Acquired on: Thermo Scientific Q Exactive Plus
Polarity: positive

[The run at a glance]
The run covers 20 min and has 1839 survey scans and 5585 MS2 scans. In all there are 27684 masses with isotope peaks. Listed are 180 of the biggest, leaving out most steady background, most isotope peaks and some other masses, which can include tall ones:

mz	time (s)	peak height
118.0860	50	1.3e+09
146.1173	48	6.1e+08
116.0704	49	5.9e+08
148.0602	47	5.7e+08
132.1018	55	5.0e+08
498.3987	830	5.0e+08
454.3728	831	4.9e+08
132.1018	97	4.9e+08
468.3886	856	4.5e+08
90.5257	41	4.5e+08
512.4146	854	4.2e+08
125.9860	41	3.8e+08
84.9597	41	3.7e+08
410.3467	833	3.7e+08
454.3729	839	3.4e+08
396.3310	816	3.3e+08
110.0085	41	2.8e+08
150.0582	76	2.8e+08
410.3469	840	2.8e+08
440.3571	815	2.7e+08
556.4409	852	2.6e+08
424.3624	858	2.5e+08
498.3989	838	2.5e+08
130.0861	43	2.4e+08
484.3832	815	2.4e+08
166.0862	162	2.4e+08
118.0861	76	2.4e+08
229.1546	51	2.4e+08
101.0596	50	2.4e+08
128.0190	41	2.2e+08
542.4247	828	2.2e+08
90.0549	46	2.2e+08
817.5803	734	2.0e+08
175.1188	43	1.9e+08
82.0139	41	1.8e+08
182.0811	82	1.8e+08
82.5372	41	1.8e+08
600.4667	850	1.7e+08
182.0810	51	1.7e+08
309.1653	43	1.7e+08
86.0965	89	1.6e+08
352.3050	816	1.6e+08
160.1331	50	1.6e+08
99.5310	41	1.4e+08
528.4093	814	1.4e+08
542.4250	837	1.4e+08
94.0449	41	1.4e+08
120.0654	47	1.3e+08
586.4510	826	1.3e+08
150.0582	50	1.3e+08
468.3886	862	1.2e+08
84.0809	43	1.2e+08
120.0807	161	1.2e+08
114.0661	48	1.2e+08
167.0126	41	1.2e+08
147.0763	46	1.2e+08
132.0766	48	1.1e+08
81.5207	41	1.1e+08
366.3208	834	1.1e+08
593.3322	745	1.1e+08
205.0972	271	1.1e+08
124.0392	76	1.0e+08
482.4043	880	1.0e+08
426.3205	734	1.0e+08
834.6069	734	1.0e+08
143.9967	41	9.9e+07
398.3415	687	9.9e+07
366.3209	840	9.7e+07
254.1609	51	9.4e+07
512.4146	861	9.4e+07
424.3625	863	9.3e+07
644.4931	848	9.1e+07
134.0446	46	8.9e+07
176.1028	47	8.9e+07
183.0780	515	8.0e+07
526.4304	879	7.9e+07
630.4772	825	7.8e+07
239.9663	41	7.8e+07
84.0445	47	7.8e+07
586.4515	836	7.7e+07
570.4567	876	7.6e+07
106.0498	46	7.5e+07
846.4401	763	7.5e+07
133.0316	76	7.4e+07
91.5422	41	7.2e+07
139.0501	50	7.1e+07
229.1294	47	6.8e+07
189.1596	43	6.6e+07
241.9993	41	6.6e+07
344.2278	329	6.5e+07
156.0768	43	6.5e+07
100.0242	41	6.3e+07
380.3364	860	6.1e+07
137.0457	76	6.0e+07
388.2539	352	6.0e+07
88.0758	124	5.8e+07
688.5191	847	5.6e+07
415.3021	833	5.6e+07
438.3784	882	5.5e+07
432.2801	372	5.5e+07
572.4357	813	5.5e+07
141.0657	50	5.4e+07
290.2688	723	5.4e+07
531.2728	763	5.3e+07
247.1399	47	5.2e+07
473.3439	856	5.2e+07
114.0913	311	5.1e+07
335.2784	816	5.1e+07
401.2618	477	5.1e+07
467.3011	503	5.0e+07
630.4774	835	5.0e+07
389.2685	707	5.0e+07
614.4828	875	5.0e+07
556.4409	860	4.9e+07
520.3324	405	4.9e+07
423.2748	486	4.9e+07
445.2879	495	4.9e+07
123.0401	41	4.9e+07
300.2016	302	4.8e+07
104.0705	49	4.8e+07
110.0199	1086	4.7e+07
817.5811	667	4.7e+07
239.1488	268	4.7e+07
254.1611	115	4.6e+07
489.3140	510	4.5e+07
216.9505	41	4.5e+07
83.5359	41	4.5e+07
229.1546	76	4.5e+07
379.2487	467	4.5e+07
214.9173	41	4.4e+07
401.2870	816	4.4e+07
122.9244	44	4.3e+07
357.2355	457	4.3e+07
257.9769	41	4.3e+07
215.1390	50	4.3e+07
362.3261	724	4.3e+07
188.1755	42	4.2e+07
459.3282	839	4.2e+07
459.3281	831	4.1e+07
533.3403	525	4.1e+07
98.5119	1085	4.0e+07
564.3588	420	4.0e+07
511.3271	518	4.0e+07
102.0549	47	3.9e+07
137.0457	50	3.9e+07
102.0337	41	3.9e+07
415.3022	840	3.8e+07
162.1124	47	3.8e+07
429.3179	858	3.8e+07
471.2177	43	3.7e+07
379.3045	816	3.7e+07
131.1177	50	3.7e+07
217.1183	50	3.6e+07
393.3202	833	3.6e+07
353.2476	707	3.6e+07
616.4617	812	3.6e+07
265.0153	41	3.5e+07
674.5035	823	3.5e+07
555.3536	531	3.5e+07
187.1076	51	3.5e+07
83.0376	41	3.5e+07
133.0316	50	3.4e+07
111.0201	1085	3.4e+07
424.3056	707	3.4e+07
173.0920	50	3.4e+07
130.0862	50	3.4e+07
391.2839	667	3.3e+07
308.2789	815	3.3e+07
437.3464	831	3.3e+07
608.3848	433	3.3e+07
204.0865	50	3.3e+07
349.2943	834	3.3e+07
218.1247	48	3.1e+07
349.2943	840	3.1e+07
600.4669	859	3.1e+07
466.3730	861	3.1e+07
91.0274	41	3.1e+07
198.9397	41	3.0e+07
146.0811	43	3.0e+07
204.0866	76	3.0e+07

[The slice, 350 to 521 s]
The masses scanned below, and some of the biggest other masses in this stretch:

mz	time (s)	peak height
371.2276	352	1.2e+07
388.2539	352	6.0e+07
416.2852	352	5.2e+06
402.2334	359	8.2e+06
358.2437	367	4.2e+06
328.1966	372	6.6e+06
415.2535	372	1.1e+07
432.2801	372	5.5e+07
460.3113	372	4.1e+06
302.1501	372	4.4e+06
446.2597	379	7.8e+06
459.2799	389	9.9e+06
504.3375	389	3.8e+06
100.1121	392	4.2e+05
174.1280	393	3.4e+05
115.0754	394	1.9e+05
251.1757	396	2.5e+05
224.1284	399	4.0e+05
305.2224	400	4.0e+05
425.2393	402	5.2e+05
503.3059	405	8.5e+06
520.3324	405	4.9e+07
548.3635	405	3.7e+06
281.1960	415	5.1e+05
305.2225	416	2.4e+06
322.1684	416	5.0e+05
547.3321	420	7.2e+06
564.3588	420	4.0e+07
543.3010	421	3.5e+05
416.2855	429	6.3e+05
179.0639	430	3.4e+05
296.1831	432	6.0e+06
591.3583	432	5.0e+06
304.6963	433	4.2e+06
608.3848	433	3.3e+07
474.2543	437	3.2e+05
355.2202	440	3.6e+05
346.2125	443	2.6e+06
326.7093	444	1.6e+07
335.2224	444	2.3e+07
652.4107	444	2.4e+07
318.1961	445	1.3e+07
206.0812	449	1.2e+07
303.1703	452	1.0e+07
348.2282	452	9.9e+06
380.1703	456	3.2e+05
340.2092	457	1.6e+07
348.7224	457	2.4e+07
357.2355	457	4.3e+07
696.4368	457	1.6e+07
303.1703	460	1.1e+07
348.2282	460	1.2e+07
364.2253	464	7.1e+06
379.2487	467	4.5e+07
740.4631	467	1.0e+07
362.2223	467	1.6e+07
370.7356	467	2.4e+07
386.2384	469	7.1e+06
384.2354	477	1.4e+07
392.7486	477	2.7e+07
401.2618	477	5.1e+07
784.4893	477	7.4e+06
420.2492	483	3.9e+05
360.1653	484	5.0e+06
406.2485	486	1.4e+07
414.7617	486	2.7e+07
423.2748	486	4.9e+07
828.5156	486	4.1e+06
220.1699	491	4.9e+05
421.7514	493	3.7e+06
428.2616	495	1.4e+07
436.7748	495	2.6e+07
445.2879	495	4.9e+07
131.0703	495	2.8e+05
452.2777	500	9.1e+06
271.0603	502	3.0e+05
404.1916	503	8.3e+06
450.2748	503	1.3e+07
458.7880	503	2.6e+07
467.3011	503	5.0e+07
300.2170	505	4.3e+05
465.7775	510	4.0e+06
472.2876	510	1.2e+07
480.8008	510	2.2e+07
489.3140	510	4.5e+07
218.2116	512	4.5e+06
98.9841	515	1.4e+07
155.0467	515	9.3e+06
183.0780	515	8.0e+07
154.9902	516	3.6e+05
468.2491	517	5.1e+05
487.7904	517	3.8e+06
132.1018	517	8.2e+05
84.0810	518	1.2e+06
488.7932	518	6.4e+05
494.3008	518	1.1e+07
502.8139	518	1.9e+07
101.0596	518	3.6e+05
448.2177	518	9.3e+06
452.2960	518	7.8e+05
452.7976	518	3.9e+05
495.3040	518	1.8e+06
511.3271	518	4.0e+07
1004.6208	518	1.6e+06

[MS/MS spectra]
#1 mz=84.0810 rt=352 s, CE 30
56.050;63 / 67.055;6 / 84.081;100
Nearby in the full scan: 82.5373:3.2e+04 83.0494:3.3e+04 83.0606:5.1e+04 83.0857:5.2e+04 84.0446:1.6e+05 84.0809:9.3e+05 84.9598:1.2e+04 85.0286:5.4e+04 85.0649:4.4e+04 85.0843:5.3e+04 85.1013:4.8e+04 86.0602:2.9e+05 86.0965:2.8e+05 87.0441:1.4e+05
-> The ion is C5H10N+.
Candidates for C5H9N [M+H]+, with the chance of each:
- Pentanenitrile, CCCCC#N: 0.24
- 2-methyl-3-methylideneazetidine, C=C1CNC1C: 0.04
- not listed: 0.72
Annotated peaks:
- 84.081 = C5H10N+ (precursor)
- 67.055 = C5H7+ loss of NH3
- 56.050 = C3H6N+ loss of C2H4

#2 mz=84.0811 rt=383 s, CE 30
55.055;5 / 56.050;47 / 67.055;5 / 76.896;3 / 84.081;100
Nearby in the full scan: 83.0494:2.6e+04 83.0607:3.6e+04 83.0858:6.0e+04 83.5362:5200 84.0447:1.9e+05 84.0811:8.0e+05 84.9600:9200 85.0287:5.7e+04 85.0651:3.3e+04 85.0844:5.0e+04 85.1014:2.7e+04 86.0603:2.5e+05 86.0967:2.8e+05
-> The ion is C5H10N+. Possibly formed in the source.
Annotated peaks:
- 84.081 = C5H10N+ (precursor)
- 67.055 = C5H7+ loss of NH3
- 56.050 = C3H6N+ loss of C2H4
- 55.055 = C4H7+ loss of CH3N

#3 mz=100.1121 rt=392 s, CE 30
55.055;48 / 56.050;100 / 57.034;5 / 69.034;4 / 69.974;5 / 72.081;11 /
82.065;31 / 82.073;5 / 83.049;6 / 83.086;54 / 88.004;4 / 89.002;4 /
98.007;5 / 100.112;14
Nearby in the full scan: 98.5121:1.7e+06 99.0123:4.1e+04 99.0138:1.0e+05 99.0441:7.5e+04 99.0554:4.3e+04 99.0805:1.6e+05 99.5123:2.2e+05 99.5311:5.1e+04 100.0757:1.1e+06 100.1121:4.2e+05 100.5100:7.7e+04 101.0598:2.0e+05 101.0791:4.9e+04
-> C6H14N+; most likely C6H13N as [M+H]+. No structure assigned.
Candidates for C6H13N [M+H]+, with the chance of each:
- Cyclohexylamine, NC1CCCCC1: 0.44
- not listed: 0.56
Annotated peaks:
- 100.112 = C6H14N+ (precursor)
- 83.086 = C6H11+ loss of NH3
- 72.081 = C4H10N+ loss of C2H4
- 56.050 = C3H6N+ loss of C3H8
- 55.055 = C4H7+ loss of C2H7N

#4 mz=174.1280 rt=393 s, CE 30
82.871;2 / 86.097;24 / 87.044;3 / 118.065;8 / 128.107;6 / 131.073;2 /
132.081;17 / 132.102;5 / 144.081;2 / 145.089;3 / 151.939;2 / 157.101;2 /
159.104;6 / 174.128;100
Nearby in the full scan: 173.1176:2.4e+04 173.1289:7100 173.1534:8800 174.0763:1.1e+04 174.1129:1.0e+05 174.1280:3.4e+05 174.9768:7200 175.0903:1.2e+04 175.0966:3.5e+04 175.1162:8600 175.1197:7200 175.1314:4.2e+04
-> The ion is C12H16N+.
Candidates for C12H15N [M+H]+, with the chance of each:
- 2,2,4-Trimethyl-1,2-dihydroquinoline, CC1=CC(C)(C)Nc2ccccc21: 0.35
- not listed: 0.65
Annotated peaks:
- 174.128 = C12H16N+ (precursor)
- 159.104 = C11H13N+•
- 157.101 = C12H13+ loss of NH3
- 145.089 = C10H11N+•
- 144.081 = C10H10N+ loss of C2H6
- 132.081 = C9H10N+ loss of C3H6
- 118.065 = C8H8N+ loss of C4H8
- 86.097 = C5H12N+ loss of C7H4

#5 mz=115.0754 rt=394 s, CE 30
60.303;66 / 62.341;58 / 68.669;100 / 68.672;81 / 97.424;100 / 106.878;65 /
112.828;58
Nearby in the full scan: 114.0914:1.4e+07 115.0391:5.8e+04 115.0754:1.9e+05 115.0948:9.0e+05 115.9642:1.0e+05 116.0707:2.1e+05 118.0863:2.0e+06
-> Best ion formula, uncertain: C6H11O2+. This ion alone may not settle the call. Much of the strong signal is not assigned to this ion. The spectrum may be mixed.

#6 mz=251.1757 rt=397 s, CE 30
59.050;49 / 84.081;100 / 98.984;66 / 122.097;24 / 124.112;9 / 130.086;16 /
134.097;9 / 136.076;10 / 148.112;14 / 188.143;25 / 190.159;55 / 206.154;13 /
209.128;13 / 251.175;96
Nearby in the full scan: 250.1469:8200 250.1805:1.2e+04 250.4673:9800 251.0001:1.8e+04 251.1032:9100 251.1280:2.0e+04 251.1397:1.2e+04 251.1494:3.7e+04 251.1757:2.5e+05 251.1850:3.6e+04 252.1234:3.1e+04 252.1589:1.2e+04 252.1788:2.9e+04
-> Best ion formula, uncertain: C14H23N2O2+.
Annotated peaks:
- 251.175 = C14H23N2O2+ (precursor)
- 209.128 = C11H17N2O2+ loss of C3H6
- 206.154 = C13H20NO+ loss of CH3NO
- 190.159 = C13H20N+ loss of CH3NO2
- 188.143 = C13H18N+ loss of CH5NO2
- 148.112 = C10H14N+ loss of C4H9NO2
- 136.076 = C8H10NO+ loss of C6H13NO
- 134.097 = C9H12N+ loss of C5H11NO2
- 130.086 = C6H12NO2+ loss of C8H11N
- 124.112 = C8H14N+ loss of C6H9NO2
- 122.097 = C8H12N+ loss of C6H11NO2
- 84.081 = C5H10N+ loss of C9H13NO2
- 59.050 = C3H7O+ loss of C11H16N2O

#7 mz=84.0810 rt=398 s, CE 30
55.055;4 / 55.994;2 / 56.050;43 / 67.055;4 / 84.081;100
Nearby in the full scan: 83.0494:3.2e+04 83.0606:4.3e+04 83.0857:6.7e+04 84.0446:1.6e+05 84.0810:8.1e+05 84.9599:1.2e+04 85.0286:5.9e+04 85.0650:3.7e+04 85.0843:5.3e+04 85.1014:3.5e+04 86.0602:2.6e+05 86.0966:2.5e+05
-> The ion is C5H10N+.
Candidates, with the chance of each:
- Prolinol, OCC1CCCN1 as [M+H-H2O]+: 0.21
- piperidin-3-ol, OC1CCCNC1 as [M+H-H2O]+: 0.10
- Tetrahydropyridine, C1=CNCCC1 as [M+H]+: 0.05
- not listed: 0.64
Annotated peaks:
- 84.081 = C5H10N+ (precursor)
- 67.055 = C5H7+ loss of NH3
- 56.050 = C3H6N+ loss of C2H4
- 55.055 = C4H7+ loss of CH3N

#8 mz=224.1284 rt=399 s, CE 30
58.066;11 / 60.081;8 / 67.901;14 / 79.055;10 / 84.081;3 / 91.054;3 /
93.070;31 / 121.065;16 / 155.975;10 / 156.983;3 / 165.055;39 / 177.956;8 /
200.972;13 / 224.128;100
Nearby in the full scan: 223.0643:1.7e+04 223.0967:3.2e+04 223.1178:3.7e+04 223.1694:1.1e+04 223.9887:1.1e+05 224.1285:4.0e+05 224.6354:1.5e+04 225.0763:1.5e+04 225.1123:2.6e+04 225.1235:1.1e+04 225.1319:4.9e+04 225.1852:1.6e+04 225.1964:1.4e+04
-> The ion is C12H18NO3+.
Annotated peaks:
- 224.128 = C12H18NO3+ (precursor)
- 165.055 = C9H9O3+ loss of C3H9N
- 121.065 = C8H9O+ loss of C4H9NO2
- 93.070 = C7H9+ loss of C5H9NO3
- 91.054 = C7H7+ loss of C5H11NO3
- 84.081 = C5H10N+ loss of C7H8O3
- 79.055 = C6H7+ loss of C6H11NO3
- 60.081 = C3H10N+ loss of C9H8O3
- 58.066 = C3H8N+ loss of C9H10O3

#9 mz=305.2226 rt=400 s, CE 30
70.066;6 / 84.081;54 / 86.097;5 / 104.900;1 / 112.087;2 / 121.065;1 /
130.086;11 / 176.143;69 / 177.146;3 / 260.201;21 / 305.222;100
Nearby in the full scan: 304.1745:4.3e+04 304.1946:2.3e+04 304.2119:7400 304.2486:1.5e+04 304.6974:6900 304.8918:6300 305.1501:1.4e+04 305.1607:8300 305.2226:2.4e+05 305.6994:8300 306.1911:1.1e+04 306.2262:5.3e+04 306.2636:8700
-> Best ion formula, uncertain: C18H29N2O2+.
Annotated peaks:
- 305.222 = C18H29N2O2+ (precursor)
- 260.201 = C17H26NO+ loss of CH3NO
- 176.143 = C12H18N+ loss of C6H11NO2
- 130.086 = C6H12NO2+ loss of C12H17N
- 86.097 = C5H12N+
- 84.081 = C5H10N+
- 70.066 = C4H8N+

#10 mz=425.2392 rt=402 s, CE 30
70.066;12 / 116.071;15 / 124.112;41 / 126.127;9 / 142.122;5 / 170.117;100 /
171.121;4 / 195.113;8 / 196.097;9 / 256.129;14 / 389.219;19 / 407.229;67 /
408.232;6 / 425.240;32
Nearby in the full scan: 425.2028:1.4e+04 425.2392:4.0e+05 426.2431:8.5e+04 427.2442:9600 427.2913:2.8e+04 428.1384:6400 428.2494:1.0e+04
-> Best ion formula, uncertain: C20H33N4O6+.
Annotated peaks:
- 425.240 = C20H33N4O6+ (precursor)
- 407.229 = C20H31N4O5+ loss of H2O
- 389.219 = C20H29N4O4+ loss of 2 H2O
- 256.129 = C11H18N3O4+ loss of C9H15NO2
- 196.097 = C10H14NO3+
- 195.113 = C10H15N2O2+
- 170.117 = C9H16NO2+
- 142.122 = C8H16NO+
- 126.127 = C8H16N+
- 124.112 = C8H14N+
- 116.071 = C5H10NO2+
- 70.066 = C4H8N+

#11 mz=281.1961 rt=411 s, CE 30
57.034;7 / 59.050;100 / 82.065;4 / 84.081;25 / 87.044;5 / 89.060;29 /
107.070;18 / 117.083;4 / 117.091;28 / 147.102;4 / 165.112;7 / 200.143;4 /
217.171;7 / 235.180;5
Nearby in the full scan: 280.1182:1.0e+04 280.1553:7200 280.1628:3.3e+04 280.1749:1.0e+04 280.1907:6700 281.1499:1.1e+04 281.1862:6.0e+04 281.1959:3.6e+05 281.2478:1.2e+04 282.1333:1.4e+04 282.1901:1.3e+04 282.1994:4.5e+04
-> Low-mass fragments fit 165.112 C7H17O4+, 117.091 C6H13O2+, 107.070 C4H11O3+, 89.060 C4H9O2+, 84.081 C5H10N+, 59.050 C3H7O+, 57.034 C3H5O+. Candidate ion formulas, none certain: C14H25N4O2+, score 0.12.

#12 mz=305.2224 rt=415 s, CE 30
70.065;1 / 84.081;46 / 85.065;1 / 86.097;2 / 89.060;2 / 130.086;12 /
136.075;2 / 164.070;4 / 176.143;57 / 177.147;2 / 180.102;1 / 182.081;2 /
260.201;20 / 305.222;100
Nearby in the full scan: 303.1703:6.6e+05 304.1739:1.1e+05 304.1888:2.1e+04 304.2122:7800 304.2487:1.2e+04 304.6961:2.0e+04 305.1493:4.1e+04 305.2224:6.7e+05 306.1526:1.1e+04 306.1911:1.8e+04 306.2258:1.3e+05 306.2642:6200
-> Best ion formula, uncertain: C18H29N2O2+.
Annotated peaks:
- 305.222 = C18H29N2O2+ (precursor)
- 260.201 = C17H26NO+ loss of CH3NO
- 176.143 = C12H18N+ loss of C6H11NO2
- 164.070 = C9H10NO2+ loss of C9H19N
- 136.075 = C8H10NO+ loss of C10H19NO
- 130.086 = C6H12NO2+ loss of C12H17N
- 84.081 = C5H10N+

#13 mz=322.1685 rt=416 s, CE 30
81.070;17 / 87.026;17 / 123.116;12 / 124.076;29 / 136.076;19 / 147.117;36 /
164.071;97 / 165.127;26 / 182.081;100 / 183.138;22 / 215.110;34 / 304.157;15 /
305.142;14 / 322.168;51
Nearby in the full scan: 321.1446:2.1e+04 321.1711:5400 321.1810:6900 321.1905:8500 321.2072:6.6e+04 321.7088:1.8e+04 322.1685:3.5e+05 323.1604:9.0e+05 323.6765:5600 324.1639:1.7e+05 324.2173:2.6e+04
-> Neutral losses: NH3 to 305.142, H2O to 304.157. Candidate ion formulas, none certain: C14H28NO5S+, score 0.90. Top candidate: [M+H]+ of C14H27NO5S. Assuming C14H28NO5S+: assigned ions: 305.142 C14H25O5S+, 304.157 C14H26NO4S+, 215.110 C11H19O2S+, 183.138 C11H19O2+, 165.127 C11H17O+, 164.071 C9H10NO2+, 147.117 C11H15+, 136.076 C8H10NO+, 124.076 C7H10NO+, 123.116 C9H15+, 87.026 C4H7S+, 81.070 C6H9+.

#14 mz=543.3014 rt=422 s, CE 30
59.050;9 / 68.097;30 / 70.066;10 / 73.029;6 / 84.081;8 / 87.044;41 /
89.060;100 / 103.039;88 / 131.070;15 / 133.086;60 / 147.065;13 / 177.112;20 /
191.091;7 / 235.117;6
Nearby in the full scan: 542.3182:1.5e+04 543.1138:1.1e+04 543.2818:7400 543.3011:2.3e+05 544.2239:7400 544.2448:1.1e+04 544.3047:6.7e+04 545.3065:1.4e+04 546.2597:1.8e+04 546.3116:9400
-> Low-mass fragments fit 103.039 C4H7O3+, 89.060 C4H9O2+, 87.044 C4H7O2+, 84.081 C5H10N+, 73.029 C3H5O2+, 70.066 C4H8N+, 59.050 C3H7O+. Candidate ion formulas, none certain: C25H43N4O9+, score 0.10.

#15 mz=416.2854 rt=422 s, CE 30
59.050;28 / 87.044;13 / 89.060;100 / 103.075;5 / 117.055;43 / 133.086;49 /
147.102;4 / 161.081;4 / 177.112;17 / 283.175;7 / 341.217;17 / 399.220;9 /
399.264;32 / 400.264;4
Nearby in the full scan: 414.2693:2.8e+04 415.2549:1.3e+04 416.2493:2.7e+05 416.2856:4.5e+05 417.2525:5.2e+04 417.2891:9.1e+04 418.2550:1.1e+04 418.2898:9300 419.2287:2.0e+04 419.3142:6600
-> C18H42NO9+; most likely C18H38O9 as [M+NH4]+. No structure assigned.
Annotated peaks:
- 341.217 = C15H33O8+ loss of C3H9NO
- 283.175 = C12H27O7+ loss of C6H15NO2
- 177.112 = C8H17O4+
- 117.055 = C5H9O3+
- 103.075 = C5H11O2+
- 89.060 = C4H9O2+
- 87.044 = C4H7O2+
- 59.050 = C3H7O+

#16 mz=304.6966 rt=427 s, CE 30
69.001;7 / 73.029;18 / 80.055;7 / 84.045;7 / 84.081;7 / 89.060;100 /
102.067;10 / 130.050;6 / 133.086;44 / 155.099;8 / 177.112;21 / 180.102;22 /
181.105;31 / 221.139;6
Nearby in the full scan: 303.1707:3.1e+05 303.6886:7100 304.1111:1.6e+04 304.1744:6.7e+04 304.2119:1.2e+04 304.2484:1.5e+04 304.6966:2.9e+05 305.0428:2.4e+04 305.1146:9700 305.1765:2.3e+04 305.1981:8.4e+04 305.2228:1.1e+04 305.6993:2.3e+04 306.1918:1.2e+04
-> Low-mass fragments fit 89.060 C4H9O2+, 84.081 C5H10N+, 84.045 C4H6NO+, 73.029 C3H5O2+.

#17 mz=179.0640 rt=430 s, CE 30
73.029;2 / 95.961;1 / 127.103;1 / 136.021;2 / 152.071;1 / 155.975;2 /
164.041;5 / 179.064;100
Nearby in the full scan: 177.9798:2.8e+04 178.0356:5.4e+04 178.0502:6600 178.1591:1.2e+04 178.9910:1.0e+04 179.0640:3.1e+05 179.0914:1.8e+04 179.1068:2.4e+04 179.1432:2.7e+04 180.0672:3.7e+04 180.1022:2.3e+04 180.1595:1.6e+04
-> No confident match or formula.

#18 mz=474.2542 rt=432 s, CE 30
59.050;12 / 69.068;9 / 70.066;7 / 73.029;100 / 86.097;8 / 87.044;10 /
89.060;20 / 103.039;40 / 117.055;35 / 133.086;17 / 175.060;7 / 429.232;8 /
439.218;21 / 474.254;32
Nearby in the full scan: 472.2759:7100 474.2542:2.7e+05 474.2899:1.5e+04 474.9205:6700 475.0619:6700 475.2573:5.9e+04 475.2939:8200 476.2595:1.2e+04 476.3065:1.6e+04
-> C19H40NO12+; most likely C19H36O12 as [M+NH4]+. No structure assigned.
Candidates for C19H36O12 [M+NH4]+, with the chance of each:
- O=COCCOCCOCCOCCOCCOCCOCCOCCOCC(=O)O (in silico): 0.16
- not listed: 0.84
Annotated peaks:
- 474.254 = C19H40NO12+ (precursor)
- 439.218 = C19H35O11+ loss of H2O + NH3
- 429.232 = C18H37O11+ loss of CH3NO
- 175.060 = C7H11O5+
- 117.055 = C5H9O3+
- 103.039 = C4H7O3+
- 89.060 = C4H9O2+
- 87.044 = C4H7O2+
- 73.029 = C3H5O2+
- 59.050 = C3H7O+

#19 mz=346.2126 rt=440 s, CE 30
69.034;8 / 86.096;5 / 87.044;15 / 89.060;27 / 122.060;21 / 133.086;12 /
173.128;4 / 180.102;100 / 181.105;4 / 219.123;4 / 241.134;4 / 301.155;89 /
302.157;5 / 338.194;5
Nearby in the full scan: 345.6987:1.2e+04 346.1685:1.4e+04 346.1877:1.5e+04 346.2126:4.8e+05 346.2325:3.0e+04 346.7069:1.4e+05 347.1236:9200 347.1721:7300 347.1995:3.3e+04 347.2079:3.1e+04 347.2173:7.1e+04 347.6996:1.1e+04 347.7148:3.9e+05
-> Neutral losses: C2H7N to 301.155. Low-mass fragments fit 89.060 C4H9O2+, 87.044 C4H7O2+, 86.096 C5H12N+, 69.034 C4H5O+.

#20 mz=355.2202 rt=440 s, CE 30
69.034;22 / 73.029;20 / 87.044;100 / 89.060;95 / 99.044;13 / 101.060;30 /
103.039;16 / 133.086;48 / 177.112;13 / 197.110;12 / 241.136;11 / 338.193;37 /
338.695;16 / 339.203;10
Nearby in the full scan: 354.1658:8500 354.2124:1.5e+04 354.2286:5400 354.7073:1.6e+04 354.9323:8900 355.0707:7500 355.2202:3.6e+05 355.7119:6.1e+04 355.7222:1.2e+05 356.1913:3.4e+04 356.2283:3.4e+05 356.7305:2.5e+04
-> Neutral losses: NH3 to 338.193. Low-mass fragments fit 103.039 C4H7O3+, 101.060 C5H9O2+, 99.044 C5H7O2+, 89.060 C4H9O2+, 87.044 C4H7O2+, 73.029 C3H5O2+, 69.034 C4H5O+. Candidate ion formulas, none certain: C16H32N2NaO5+, score 0.22.

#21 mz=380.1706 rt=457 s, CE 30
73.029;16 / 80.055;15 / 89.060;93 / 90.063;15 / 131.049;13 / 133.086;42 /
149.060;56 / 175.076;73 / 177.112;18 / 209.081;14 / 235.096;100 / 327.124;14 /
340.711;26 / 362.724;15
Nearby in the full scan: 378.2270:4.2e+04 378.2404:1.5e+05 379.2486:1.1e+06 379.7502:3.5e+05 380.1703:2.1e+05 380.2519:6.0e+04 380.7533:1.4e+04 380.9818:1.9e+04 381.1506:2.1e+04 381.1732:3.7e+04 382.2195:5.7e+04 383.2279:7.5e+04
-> Best ion formula, uncertain: C19H26NO7+. The spectrum may be mixed.
Annotated peaks:
- 327.124 = C19H19O5+ loss of 2 H2O + NH3
- 235.096 = C13H15O4+ loss of C6H11NO3
- 209.081 = C11H13O4+ loss of C8H13NO3
- 177.112 = C8H17O4+
- 175.076 = C11H11O2+
- 149.060 = C9H9O2+
- 131.049 = C9H7O+
- 89.060 = C4H9O2+
- 73.029 = C3H5O2+

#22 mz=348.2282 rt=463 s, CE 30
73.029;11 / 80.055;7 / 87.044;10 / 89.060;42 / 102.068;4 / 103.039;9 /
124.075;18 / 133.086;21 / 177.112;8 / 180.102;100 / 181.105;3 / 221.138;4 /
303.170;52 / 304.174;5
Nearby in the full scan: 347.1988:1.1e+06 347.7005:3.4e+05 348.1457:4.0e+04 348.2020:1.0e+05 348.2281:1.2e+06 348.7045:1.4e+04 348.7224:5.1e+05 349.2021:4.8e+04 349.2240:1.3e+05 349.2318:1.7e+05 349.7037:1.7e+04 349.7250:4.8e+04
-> Neutral losses: C2H7N to 303.170. Low-mass fragments fit 103.039 C4H7O3+, 89.060 C4H9O2+, 87.044 C4H7O2+, 73.029 C3H5O2+.

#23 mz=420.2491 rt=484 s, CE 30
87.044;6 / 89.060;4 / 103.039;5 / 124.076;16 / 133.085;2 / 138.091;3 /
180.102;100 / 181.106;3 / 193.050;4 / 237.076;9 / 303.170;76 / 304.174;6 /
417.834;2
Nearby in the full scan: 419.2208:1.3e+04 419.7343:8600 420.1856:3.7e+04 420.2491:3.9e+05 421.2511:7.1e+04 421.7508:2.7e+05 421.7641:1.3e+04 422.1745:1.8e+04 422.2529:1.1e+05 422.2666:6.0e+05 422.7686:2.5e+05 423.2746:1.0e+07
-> Low-mass fragments fit 124.076 C7H10NO+, 87.044 C4H7O2+. Candidate ion formulas, none certain: C22H34N3O5+, score 0.49.

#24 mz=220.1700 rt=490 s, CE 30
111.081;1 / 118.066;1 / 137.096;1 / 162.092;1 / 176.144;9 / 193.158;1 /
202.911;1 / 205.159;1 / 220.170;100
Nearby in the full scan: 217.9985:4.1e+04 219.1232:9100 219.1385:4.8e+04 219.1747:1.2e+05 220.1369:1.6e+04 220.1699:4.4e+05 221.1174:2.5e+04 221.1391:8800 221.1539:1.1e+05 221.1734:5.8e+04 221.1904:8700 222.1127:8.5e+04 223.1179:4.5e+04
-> C14H22NO+; most likely C14H21NO as [M+H]+. No structure assigned.
Annotated peaks:
- 220.170 = C14H22NO+ (precursor)
- 193.158 = C13H21O+ loss of HCN
- 176.144 = C12H18N+ loss of C2H4O
- 162.092 = C10H12NO+ loss of C4H10
- 137.096 = C9H13O+ loss of C5H9N
- 118.066 = C8H8N+ loss of C6H14O
- 111.081 = C7H11O+ loss of C7H11N

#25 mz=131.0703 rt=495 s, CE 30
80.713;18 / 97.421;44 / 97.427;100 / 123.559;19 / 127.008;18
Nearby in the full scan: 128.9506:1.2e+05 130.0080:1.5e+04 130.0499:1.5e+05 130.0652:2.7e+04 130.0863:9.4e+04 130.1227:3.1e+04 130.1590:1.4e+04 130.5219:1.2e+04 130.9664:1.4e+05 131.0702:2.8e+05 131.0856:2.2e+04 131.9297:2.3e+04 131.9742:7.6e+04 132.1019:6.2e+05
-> Best ion formula, uncertain: C6H11O3+. A better scan would help confirm this. Much of the strong signal is not assigned to this ion.

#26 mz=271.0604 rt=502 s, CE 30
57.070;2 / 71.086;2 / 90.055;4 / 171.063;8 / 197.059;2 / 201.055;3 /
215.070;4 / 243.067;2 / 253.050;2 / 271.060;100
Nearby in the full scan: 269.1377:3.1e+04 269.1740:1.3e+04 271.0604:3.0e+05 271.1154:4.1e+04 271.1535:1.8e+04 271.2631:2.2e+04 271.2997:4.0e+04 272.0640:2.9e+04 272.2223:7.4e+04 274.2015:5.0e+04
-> The ion is C15H11O5+.

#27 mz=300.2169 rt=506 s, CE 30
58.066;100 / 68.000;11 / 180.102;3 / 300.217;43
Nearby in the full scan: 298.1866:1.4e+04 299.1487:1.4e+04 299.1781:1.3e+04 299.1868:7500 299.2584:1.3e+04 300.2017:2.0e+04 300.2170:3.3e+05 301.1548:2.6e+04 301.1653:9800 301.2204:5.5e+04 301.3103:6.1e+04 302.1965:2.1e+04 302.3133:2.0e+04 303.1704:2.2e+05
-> Best ion formula, uncertain: C16H30NO4+.
Annotated peaks:
- 300.217 = C16H30NO4+ (precursor)
- 58.066 = C3H8N+

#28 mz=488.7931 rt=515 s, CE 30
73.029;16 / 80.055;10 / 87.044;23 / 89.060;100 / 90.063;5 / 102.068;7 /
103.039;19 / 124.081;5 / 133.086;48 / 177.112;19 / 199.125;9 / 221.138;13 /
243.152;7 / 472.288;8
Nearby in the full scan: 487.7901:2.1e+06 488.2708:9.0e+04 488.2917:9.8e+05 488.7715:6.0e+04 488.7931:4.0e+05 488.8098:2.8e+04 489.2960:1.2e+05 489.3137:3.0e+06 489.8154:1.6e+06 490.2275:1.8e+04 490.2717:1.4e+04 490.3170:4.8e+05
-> Low-mass fragments fit 103.039 C4H7O3+, 89.060 C4H9O2+, 87.044 C4H7O2+, 73.029 C3H5O2+. The spectrum may be mixed.

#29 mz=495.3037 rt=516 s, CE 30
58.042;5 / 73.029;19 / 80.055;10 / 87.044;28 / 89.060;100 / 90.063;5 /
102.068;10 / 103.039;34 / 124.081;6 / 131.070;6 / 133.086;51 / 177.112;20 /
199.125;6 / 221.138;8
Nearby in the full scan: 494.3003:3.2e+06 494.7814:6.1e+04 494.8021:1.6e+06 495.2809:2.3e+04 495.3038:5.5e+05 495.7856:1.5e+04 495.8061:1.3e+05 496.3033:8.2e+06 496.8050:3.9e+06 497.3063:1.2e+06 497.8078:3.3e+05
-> Low-mass fragments fit 131.070 C6H11O3+, 103.039 C4H7O3+, 89.060 C4H9O2+, 87.044 C4H7O2+, 73.029 C3H5O2+. The spectrum may be mixed.

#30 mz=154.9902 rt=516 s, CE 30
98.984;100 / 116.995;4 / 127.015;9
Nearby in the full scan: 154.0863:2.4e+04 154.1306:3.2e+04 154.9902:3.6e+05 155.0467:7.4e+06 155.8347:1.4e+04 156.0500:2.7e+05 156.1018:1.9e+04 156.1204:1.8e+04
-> Reads as inorganic or metal-containing ion. The spectrum may be mixed.

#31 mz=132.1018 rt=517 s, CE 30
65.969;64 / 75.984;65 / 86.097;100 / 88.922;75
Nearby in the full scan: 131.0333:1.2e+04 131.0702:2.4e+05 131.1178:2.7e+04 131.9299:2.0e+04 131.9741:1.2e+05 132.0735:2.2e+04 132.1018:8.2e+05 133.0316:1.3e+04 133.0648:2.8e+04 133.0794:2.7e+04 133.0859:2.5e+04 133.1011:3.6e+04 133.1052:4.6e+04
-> C6H14NO2+; most likely C6H13NO2 as [M+H]+. No structure assigned. Much of the strong signal is not assigned to this ion.

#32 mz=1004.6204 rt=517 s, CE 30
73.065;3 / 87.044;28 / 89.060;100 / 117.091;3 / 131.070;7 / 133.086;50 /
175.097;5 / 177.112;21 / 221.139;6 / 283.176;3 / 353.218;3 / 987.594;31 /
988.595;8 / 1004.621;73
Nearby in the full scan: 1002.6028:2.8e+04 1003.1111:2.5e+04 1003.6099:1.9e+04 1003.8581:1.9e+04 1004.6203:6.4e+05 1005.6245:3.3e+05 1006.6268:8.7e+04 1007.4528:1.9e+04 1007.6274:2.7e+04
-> [M+NH4]+ of C44H90O23, probably OCCOCCOCCOCCOCCOCCOCCOCCOCCOCCOCCOCCOCCOCCOCCOCCOCCOCCOCCOCCOCCOCCO. Class: Organooxygen compounds.
Candidates for C44H90O23 [M+NH4]+, with the chance of each:
- OCCOCCOCCOCCOCCOCCOCCOCCOCCOCCOCCOCCOCCOCCOCCOCCOCCOCCOCCOCCOCCOCCO: 0.73
- not listed: 0.27
Annotated peaks:
- 1004.621 = C44H94NO23+ (precursor)
- 987.594 = C44H91O23+ loss of NH3
- 221.139 = C10H21O5+
- 177.112 = C8H17O4+
- 175.097 = C8H15O4+
- 131.070 = C6H11O3+
- 89.060 = C4H9O2+
- 87.044 = C4H7O2+

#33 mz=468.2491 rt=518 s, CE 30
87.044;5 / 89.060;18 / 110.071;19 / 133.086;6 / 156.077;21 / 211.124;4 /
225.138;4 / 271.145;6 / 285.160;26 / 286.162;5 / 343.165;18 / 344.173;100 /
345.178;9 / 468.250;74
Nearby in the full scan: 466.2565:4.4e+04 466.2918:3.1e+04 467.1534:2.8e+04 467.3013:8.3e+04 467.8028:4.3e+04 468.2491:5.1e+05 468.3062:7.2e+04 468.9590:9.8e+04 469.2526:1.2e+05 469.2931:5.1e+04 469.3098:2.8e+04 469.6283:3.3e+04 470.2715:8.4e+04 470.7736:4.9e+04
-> Best ion formula, uncertain: C26H34N3O5+. The call may need more than this one scan.
Annotated peaks:
- 468.250 = C26H34N3O5+ (precursor)
- 344.173 = C19H24N2O4+•
- 343.165 = C19H23N2O4+ loss of C7H11NO
- 285.160 = C17H21N2O2+ loss of C9H13NO3
- 271.145 = C16H19N2O2+ loss of C10H15NO3
- 156.077 = C6H10N3O2+
- 110.071 = C5H8N3+
- 87.044 = C4H7O2+

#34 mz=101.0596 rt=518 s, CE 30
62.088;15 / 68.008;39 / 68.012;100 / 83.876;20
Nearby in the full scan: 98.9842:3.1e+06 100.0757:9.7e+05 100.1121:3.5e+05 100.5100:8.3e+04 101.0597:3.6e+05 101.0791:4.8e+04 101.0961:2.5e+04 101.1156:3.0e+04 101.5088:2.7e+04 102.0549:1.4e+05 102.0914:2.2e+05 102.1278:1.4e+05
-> Best ion formula, uncertain: C5H9O2+. Much of the strong signal is not assigned to this ion.

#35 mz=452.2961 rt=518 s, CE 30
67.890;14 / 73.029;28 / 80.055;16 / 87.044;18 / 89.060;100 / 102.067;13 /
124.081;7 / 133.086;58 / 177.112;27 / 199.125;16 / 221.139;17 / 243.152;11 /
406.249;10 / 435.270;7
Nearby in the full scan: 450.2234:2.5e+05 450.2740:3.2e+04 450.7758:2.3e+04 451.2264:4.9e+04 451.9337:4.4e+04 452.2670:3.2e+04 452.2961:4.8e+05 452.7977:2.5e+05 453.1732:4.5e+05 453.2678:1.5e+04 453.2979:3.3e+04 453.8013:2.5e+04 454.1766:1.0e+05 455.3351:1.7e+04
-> Candidate ion formulas, none certain: C20H42N3O8+, score 0.63. Assuming C20H42N3O8+: peaks explained: 435.270 C20H39N2O8+, 221.139 C10H21O5+, 177.112 C8H17O4+, 89.060 C4H9O2+, 87.044 C4H7O2+, 73.029 C3H5O2+. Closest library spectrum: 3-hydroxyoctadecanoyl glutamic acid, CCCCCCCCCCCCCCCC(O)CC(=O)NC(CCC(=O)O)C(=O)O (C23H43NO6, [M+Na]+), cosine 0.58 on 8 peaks; too weak to name it.

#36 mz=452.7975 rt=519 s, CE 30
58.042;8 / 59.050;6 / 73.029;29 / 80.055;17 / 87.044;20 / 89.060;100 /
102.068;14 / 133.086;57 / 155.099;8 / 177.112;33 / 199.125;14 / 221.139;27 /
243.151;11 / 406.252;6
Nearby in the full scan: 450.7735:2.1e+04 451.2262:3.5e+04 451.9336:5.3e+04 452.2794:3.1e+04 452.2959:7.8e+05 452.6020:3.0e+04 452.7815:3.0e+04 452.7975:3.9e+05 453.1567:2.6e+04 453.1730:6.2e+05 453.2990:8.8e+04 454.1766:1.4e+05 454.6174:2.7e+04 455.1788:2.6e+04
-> Low-mass fragments fit 89.060 C4H9O2+, 87.044 C4H7O2+, 73.029 C3H5O2+, 59.050 C3H7O+. The spectrum may be mixed.

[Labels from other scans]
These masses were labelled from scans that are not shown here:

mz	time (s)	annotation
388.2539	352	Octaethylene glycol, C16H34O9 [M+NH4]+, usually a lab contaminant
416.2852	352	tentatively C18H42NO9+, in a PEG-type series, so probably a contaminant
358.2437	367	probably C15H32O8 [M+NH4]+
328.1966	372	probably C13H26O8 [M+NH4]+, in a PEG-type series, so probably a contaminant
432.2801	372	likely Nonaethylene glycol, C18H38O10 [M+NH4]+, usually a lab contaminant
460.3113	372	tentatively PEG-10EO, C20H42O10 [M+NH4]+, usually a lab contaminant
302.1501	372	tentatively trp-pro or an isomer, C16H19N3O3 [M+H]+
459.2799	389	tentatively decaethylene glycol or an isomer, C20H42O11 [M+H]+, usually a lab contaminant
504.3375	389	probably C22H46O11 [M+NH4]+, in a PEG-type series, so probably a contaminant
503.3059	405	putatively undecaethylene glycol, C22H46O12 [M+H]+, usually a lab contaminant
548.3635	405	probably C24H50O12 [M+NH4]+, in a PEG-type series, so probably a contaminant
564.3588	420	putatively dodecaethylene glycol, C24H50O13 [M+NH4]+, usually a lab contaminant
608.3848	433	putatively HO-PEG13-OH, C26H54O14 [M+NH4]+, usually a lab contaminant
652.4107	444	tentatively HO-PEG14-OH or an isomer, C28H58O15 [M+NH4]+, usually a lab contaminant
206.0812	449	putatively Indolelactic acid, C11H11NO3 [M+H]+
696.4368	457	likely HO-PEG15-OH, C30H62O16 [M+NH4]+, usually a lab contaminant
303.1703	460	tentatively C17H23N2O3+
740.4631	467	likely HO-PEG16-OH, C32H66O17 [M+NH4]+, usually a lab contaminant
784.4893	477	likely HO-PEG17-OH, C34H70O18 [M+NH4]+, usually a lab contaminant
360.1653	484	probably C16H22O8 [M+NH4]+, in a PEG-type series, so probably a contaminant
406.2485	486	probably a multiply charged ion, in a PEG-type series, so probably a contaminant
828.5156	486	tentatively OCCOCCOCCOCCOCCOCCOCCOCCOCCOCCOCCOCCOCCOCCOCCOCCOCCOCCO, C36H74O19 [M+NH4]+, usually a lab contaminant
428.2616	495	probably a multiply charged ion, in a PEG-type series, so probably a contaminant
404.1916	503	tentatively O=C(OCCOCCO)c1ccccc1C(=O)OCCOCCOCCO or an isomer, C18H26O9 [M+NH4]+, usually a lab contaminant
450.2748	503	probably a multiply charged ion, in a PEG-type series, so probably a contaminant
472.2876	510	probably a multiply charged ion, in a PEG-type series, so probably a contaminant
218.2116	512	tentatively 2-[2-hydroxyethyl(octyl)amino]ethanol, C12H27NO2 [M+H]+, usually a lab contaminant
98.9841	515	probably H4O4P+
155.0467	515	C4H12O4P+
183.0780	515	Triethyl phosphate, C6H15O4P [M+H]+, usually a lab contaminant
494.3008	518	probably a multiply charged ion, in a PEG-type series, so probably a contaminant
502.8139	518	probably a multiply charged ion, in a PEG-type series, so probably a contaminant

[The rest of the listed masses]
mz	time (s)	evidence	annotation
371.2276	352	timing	probably [M+H]+ of the molecule that gives 388.2539 (Octaethylene glycol), usually a lab contaminant
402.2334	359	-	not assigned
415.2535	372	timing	probably [M+H]+ of the molecule that gives 432.2801 (likely Nonaethylene glycol), usually a lab contaminant
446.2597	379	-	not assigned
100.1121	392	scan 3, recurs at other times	probably C6H13N [M+H]+ (perhaps background, or a peak's tail)
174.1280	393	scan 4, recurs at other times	C12H16N+ (perhaps background, or a peak's tail)
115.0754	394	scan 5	tentatively C6H11O2+ (the spectrum may be mixed)
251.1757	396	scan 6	tentatively C14H23N2O2+
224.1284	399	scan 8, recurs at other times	C12H18NO3+ (perhaps background, or a peak's tail)
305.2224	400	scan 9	tentatively C18H29N2O2+
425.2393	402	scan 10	tentatively C20H33N4O6+
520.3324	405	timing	probably [M+NH4]+ of the molecule that gives 503.3059 (putatively undecaethylene glycol), usually a lab contaminant
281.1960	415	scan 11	not assigned
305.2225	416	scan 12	tentatively C18H29N2O2+
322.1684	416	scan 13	not assigned
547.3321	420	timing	probably [M+H]+ of the molecule that gives 564.3588 (putatively dodecaethylene glycol), usually a lab contaminant
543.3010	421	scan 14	not assigned
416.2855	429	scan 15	probably C18H38O9 [M+NH4]+
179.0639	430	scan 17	not assigned
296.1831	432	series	probably an ethoxylated polymer, one of a series with steps of C2H4O
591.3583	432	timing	probably [M+H]+ of the molecule that gives 608.3848 (putatively HO-PEG13-OH), usually a lab contaminant
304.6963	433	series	probably an ethoxylated polymer, one of a series with steps of C2H4O
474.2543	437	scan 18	probably C19H36O12 [M+NH4]+
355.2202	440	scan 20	not assigned
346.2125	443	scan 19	not assigned
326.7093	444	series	probably an ethoxylated polymer, one of a series with steps of C2H4O
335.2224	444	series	probably an ethoxylated polymer, one of a series with steps of C2H4O
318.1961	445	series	probably an ethoxylated polymer, one of a series with steps of C2H4O
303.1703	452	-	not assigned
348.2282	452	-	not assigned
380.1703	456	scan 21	tentatively C19H26NO7+ (the spectrum may be mixed)
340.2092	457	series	probably an ethoxylated polymer, one of a series with steps of C2H4O
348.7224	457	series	probably an ethoxylated polymer, one of a series with steps of C2H4O
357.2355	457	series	probably an ethoxylated polymer, one of a series with steps of C2H4O
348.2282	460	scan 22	not assigned
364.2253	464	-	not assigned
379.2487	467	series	probably an ethoxylated polymer, one of a series with steps of C2H4O
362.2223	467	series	probably an ethoxylated polymer, one of a series with steps of C2H4O
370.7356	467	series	probably an ethoxylated polymer, one of a series with steps of C2H4O
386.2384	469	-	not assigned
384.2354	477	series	probably an ethoxylated polymer, one of a series with steps of C2H4O
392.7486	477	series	probably an ethoxylated polymer, one of a series with steps of C2H4O
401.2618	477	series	probably an ethoxylated polymer, one of a series with steps of C2H4O
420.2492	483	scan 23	not assigned
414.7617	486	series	probably an ethoxylated polymer, one of a series with steps of C2H4O
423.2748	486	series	probably an ethoxylated polymer, one of a series with steps of C2H4O
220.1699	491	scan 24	probably C14H21NO [M+H]+
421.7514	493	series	probably an ethoxylated polymer, one of a series with steps of C2H4O
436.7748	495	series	probably an ethoxylated polymer, one of a series with steps of C2H4O
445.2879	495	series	probably an ethoxylated polymer, one of a series with steps of C2H4O
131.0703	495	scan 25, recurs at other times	tentatively C6H11O3+ (the spectrum may be mixed) (perhaps background, or a peak's tail)
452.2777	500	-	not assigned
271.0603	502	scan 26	probably C15H11O5+
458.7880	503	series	probably an ethoxylated polymer, one of a series with steps of C2H4O
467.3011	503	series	probably an ethoxylated polymer, one of a series with steps of C2H4O
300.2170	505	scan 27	tentatively C16H30NO4+
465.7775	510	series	probably an ethoxylated polymer, one of a series with steps of C2H4O
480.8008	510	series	probably an ethoxylated polymer, one of a series with steps of C2H4O
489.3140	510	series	probably an ethoxylated polymer, one of a series with steps of C2H4O
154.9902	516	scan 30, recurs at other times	probably an inorganic or metal-containing ion (perhaps background, or a peak's tail)
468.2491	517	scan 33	tentatively C26H34N3O5+
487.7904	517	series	probably an ethoxylated polymer, one of a series with steps of C2H4O
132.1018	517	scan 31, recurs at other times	probably C6H13NO2 [M+H]+ (the spectrum may be mixed) (perhaps background, or a peak's tail)
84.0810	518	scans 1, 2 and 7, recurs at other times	C5H10N+ (perhaps background, or a peak's tail)
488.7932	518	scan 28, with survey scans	probably an isotope peak of 487.7904
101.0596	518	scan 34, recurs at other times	tentatively C5H9O2+ (the spectrum may be mixed) (perhaps background, or a peak's tail)
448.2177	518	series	probably an ethoxylated polymer, one of a series with steps of C2H4O
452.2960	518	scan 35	not assigned
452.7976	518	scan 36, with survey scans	probably an isotope peak of 452.2960
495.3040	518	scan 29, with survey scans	probably an isotope peak of 494.3008
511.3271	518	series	probably an ethoxylated polymer, one of a series with steps of C2H4O
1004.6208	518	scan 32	likely OCCOCCOCCOCCOCCOCCOCCOCCOCCOCCOCCOCCOCCOCCOCCOCCOCCOCCOCCOCCOCCOCCO, C44H90O23 [M+NH4]+, usually a lab contaminant

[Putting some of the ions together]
- At 352 s, 2 masses probably come from one molecule, Octaethylene glycol (C16H34O9), usually a lab contaminant: 388.2539 [M+NH4]+ and 371.2276 [M+H]+.
- At 372 s, 2 masses probably come from one molecule, likely Nonaethylene glycol (C18H38O10), usually a lab contaminant: 432.2801 [M+NH4]+ and 415.2535 [M+H]+.
- At 405 s, 2 masses probably come from one molecule, putatively undecaethylene glycol (C22H46O12), usually a lab contaminant: 503.3059 [M+H]+ and 520.3324 [M+NH4]+.
- At 420 s, 2 masses probably come from one molecule, putatively dodecaethylene glycol (C24H50O13), usually a lab contaminant: 564.3588 [M+NH4]+ and 547.3321 [M+H]+.
- At 433 s, 2 masses probably come from one molecule, putatively HO-PEG13-OH (C26H54O14), usually a lab contaminant: 608.3848 [M+NH4]+ and 591.3583 [M+H]+.